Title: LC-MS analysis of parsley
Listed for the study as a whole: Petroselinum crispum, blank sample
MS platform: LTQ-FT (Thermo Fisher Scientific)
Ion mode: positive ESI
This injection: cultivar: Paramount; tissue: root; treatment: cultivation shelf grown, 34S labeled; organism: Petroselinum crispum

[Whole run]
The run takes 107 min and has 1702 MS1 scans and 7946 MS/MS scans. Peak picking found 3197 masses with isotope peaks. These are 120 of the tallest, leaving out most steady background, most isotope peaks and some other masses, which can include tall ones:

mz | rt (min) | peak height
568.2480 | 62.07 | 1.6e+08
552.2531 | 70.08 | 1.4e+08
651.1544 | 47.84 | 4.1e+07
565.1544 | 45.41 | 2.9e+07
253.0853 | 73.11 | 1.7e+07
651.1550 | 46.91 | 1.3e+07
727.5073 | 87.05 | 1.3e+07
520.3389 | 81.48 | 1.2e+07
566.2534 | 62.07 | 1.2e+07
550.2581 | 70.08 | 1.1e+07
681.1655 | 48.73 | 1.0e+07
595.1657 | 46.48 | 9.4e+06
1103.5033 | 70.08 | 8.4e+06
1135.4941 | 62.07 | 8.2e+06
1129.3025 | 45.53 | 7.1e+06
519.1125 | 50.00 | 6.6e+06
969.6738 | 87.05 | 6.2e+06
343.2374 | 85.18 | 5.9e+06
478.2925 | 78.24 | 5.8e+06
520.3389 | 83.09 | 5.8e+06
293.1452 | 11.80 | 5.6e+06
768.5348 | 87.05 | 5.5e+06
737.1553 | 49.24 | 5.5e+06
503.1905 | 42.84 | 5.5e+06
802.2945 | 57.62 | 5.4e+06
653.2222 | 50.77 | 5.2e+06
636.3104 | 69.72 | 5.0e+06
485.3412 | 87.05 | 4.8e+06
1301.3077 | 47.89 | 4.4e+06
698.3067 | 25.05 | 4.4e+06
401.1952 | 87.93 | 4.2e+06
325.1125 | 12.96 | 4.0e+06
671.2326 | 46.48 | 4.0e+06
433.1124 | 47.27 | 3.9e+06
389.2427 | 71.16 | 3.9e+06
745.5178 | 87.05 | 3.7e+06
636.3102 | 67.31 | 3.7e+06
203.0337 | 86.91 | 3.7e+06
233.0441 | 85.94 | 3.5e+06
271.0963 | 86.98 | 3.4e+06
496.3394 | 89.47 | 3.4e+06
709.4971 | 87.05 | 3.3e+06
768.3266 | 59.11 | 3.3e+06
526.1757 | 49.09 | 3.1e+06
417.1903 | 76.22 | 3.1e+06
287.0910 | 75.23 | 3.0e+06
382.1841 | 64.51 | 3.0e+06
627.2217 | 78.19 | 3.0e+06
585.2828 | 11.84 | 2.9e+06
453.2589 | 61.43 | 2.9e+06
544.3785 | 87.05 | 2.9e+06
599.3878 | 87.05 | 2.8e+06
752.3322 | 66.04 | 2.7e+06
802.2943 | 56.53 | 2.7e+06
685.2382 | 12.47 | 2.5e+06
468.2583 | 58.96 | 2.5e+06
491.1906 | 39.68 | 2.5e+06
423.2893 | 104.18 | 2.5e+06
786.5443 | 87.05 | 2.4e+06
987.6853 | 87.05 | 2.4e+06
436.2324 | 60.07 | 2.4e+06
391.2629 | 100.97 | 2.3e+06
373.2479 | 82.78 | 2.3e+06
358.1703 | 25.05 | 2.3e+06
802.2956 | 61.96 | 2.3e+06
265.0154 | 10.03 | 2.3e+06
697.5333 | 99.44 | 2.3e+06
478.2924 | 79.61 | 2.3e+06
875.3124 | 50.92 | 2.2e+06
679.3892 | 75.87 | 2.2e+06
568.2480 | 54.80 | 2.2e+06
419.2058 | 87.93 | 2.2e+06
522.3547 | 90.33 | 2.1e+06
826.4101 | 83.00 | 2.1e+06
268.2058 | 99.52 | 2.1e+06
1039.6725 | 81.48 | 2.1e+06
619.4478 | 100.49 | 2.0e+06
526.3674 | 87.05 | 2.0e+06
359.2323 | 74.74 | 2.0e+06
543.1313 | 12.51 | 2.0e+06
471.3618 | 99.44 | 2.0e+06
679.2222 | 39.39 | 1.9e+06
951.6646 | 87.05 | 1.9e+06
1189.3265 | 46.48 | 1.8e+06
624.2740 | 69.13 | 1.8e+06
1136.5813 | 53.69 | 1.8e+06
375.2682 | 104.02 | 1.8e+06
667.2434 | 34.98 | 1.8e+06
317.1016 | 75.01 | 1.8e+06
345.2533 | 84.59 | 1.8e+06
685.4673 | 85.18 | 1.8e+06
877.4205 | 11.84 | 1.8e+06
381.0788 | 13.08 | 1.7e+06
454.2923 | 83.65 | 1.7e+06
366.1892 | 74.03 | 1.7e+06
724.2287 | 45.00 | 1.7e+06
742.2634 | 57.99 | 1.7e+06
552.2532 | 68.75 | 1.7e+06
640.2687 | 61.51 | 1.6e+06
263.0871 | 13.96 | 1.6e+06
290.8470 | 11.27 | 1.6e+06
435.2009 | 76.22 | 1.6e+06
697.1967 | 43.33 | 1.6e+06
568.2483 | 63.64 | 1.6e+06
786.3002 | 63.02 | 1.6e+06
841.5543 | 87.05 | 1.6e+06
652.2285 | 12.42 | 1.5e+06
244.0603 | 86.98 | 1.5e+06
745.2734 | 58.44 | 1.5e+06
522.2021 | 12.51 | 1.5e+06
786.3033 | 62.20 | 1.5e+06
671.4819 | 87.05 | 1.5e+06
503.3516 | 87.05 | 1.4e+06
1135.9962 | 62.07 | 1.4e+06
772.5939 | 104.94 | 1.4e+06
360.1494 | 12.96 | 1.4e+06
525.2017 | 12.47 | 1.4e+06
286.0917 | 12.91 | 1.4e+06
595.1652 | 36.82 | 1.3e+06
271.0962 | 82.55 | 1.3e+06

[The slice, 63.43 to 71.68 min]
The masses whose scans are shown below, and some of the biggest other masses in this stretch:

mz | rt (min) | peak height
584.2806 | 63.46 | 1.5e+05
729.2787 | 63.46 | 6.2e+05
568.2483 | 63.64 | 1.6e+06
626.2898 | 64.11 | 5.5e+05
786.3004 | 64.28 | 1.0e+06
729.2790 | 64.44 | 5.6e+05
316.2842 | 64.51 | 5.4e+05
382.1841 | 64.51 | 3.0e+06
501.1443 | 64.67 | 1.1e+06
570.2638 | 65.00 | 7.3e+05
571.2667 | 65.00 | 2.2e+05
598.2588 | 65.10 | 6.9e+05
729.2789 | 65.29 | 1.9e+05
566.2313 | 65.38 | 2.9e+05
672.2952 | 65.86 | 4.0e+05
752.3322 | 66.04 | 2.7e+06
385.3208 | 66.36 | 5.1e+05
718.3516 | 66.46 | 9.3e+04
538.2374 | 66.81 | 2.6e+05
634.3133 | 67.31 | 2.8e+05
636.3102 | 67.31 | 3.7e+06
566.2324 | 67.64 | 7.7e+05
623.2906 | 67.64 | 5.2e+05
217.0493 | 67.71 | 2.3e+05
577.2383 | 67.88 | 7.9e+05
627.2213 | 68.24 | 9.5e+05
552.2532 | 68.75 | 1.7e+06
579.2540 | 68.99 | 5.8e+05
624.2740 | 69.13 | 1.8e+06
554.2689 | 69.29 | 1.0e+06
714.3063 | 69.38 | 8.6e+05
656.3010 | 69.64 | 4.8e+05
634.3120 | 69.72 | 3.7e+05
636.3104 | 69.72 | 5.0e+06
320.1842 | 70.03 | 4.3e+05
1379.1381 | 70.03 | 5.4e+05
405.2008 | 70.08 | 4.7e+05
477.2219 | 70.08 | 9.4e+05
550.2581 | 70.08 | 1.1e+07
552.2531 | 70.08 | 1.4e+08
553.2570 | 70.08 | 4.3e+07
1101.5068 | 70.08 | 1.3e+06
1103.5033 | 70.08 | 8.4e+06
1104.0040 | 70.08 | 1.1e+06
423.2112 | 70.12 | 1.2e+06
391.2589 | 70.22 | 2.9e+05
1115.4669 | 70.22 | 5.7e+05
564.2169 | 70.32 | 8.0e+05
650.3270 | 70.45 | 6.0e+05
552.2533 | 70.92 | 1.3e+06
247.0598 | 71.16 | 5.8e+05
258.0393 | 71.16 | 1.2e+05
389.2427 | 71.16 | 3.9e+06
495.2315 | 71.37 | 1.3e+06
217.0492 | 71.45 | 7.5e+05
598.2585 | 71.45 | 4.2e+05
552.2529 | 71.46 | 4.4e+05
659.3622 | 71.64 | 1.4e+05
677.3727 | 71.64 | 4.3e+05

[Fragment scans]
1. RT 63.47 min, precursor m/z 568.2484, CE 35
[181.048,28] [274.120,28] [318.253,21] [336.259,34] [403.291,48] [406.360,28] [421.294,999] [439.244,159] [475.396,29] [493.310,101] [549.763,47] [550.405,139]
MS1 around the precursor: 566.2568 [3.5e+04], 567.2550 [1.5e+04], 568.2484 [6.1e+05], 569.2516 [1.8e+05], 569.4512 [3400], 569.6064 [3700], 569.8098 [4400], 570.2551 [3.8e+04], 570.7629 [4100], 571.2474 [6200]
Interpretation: Tentative formulas, best first: C22H44NNaO12P+ 0.27. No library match.

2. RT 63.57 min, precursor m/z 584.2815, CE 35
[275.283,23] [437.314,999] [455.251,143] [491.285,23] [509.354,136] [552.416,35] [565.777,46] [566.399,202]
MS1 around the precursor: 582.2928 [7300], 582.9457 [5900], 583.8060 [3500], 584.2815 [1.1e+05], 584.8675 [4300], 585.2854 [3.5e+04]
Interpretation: Tentative formulas, best first: C30H43NNaO9+ 0.16. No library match.

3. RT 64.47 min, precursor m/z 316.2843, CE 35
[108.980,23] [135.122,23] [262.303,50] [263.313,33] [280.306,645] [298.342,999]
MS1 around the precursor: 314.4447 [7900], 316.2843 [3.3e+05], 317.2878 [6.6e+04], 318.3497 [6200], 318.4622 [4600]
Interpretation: Tentative composition C18H38NO3+. Some main peaks are unassigned, so the spectrum may be mixed.

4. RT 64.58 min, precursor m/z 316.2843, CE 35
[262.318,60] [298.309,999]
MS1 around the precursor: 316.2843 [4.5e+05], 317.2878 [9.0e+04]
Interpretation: Tentative composition C18H38NO3+. Some main peaks are unassigned, so the spectrum may be mixed.

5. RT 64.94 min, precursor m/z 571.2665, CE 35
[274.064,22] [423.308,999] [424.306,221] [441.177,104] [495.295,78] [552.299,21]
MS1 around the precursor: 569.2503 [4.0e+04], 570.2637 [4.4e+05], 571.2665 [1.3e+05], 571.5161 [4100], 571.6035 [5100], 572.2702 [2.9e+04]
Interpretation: Tentative formulas, best first: C22H45N4O9P2+ 0.23. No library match.

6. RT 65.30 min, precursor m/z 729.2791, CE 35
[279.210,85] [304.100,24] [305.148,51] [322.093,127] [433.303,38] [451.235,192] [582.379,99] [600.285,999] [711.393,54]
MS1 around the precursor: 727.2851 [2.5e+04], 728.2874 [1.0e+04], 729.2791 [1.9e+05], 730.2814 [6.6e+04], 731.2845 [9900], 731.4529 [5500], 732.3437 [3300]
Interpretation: Tentative formulas, best first: C35H45N4O11S+ 0.09. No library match.

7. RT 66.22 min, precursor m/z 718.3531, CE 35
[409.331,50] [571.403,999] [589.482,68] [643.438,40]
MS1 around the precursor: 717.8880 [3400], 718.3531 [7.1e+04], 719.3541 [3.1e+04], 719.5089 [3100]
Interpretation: Tentative formulas, best first: C39H53NNaO10+ 0.09. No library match.

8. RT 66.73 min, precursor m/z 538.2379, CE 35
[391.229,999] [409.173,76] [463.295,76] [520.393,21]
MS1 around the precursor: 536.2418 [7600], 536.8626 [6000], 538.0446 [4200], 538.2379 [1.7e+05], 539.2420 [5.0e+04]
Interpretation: Tentative formulas, best first: C21H42NNaO11P+ 0.55. If right, neutral C21H42NO11P, [M+Na]+. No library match.

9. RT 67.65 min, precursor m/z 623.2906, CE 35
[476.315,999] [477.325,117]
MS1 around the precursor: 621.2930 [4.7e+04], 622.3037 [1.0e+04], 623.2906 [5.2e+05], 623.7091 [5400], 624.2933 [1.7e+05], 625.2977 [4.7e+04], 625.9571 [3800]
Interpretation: Tentative formulas, best first: C36H42F3N2O2S+ 0.43. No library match.

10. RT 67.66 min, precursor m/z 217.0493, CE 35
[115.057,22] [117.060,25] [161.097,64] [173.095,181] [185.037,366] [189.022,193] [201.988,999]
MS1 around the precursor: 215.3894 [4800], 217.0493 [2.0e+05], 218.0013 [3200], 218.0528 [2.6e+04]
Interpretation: Composition C12H9O4+; not identified further. A better scan would help confirm this. Some main peaks are unassigned, so the spectrum may be mixed.

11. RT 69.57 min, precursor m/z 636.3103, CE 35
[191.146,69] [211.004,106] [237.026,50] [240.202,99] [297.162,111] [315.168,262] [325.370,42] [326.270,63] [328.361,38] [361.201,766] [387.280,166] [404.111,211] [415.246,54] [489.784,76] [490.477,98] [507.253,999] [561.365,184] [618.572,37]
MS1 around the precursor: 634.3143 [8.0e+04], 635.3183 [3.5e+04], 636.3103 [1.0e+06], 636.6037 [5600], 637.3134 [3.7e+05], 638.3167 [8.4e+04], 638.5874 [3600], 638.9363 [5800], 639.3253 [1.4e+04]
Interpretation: Tentative formulas, best first: C35H46N3O6S+ 0.14. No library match.

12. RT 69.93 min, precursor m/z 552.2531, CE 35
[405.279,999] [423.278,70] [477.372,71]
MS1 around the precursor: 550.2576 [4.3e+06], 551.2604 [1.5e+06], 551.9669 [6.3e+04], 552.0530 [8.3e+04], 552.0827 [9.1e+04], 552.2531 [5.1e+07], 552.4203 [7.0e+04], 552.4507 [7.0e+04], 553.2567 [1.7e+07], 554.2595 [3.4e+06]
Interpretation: Tentative formulas, best first: C30H38N3O5S+ 0.10. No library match.

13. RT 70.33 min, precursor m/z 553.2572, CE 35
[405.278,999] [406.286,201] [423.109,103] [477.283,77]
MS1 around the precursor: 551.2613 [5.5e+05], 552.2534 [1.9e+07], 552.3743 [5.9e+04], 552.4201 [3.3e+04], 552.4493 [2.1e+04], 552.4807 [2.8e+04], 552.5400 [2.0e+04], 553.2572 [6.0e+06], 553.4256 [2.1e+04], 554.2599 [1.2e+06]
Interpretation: No formula scored well. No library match.

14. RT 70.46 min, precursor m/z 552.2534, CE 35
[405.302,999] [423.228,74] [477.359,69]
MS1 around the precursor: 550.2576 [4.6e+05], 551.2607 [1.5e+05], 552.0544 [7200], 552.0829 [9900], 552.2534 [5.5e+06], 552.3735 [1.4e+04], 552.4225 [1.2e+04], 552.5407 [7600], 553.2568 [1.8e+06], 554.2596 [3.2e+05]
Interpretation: Tentative formulas, best first: C22H44NNaO11P+ 0.23. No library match.

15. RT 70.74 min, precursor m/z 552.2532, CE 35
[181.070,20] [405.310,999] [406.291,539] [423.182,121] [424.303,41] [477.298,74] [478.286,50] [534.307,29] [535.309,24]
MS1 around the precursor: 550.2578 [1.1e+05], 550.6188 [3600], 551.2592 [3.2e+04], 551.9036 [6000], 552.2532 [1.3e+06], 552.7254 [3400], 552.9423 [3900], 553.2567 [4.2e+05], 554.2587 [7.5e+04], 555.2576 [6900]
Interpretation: Tentative formulas, best first: C22H44NNaO11P+ 0.23. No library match.

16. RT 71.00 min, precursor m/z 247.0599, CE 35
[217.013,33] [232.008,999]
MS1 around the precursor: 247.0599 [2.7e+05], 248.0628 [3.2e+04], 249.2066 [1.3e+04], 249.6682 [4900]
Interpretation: Tentative composition C13H11O5+. Some main peaks are unassigned, so the spectrum may be mixed.

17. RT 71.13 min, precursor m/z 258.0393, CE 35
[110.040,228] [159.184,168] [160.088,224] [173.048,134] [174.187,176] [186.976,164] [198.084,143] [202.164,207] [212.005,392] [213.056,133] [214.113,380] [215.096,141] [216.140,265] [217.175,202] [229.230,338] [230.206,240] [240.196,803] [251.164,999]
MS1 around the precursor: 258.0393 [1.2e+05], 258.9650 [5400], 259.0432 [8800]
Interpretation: No formula scored well. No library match.

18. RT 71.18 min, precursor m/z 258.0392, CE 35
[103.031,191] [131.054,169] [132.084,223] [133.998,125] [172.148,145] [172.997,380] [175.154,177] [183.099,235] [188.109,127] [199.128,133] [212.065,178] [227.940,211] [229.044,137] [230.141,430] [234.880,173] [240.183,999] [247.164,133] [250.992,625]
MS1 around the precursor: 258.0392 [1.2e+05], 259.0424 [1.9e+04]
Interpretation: No formula scored well. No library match.

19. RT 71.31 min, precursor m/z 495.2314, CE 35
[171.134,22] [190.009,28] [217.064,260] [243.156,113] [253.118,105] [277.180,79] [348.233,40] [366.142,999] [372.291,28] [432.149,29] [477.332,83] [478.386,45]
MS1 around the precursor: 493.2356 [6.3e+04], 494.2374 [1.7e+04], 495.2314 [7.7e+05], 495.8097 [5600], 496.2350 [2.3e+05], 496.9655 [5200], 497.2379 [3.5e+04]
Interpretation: Tentative formulas, best first: C22H36N2NaO9+ 0.12. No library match.

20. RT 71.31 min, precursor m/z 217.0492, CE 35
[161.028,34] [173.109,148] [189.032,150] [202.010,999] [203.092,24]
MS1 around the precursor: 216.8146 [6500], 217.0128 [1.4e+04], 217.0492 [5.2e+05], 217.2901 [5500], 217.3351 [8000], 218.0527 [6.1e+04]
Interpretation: Tentative composition C12H9O4+. A better scan would help confirm this. Some main peaks are unassigned, so the spectrum may be mixed.

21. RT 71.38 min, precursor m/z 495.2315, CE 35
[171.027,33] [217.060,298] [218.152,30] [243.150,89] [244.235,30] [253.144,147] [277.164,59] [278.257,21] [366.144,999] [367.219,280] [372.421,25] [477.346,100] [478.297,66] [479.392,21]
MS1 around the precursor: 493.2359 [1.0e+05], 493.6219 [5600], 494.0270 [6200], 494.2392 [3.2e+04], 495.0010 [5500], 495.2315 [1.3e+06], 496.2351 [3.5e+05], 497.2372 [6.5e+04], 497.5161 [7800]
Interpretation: Tentative formulas, best first: C22H36N2NaO9+ 0.25. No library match.

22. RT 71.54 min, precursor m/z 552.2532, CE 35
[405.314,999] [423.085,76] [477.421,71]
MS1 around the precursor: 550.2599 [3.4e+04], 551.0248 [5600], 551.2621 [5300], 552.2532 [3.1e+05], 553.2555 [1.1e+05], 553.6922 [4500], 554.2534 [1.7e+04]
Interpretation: Tentative formulas, best first: C31H39FN3OS2+ 0.23. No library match.

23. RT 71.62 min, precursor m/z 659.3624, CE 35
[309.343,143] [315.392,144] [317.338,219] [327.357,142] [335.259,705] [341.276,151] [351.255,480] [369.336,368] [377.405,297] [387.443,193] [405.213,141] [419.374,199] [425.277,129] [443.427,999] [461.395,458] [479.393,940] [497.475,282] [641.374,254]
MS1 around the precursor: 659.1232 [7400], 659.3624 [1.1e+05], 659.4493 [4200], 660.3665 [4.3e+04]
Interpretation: Tentative composition C33H55O13+.

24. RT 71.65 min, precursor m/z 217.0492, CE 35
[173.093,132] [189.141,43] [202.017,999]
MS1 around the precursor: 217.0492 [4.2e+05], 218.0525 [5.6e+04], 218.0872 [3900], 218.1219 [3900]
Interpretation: Tentative composition C12H9O4+. A better scan would help confirm this. Some main peaks are unassigned, so the spectrum may be mixed.

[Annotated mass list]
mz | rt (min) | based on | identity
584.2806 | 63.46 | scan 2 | unknown
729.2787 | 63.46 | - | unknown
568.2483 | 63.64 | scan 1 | unknown
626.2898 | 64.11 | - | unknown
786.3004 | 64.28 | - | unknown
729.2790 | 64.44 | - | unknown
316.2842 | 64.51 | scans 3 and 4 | tentatively C18H38NO3+ (the spectrum may be mixed)
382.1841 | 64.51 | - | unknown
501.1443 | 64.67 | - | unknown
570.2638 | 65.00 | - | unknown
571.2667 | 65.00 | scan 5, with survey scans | probably an isotope peak of 570.2638
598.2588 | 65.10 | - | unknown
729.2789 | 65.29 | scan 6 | unknown
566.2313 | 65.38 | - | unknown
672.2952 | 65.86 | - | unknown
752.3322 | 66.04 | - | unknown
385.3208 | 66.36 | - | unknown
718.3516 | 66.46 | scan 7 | unknown
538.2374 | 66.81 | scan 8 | unknown
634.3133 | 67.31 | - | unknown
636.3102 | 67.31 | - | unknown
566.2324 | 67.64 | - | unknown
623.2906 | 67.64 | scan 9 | unknown
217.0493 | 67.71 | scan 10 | probably C12H9O4+ (the spectrum may be mixed)
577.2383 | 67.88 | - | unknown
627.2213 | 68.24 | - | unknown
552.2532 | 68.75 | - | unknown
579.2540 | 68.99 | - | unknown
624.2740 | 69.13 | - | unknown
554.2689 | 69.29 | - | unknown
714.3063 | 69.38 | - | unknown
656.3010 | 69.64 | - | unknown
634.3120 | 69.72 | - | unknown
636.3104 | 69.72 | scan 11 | unknown
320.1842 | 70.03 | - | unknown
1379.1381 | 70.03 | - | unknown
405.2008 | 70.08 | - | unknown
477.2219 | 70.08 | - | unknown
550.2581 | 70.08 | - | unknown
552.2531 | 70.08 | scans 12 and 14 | unknown
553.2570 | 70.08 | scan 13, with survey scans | probably an isotope peak of 552.2531
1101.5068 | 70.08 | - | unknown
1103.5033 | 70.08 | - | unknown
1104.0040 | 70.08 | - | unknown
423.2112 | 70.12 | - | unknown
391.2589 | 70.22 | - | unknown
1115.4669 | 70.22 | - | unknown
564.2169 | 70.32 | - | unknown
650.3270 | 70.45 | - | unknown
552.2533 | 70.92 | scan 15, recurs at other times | unknown (perhaps background, or a peak's tail)
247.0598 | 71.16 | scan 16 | tentatively C13H11O5+ (the spectrum may be mixed)
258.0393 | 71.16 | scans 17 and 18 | unknown
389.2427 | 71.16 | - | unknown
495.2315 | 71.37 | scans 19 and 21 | unknown
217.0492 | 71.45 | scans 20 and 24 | tentatively C12H9O4+ (the spectrum may be mixed)
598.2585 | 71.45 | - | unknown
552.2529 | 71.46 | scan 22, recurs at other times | unknown (perhaps background, or a peak's tail)
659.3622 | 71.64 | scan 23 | tentatively C33H55O13+
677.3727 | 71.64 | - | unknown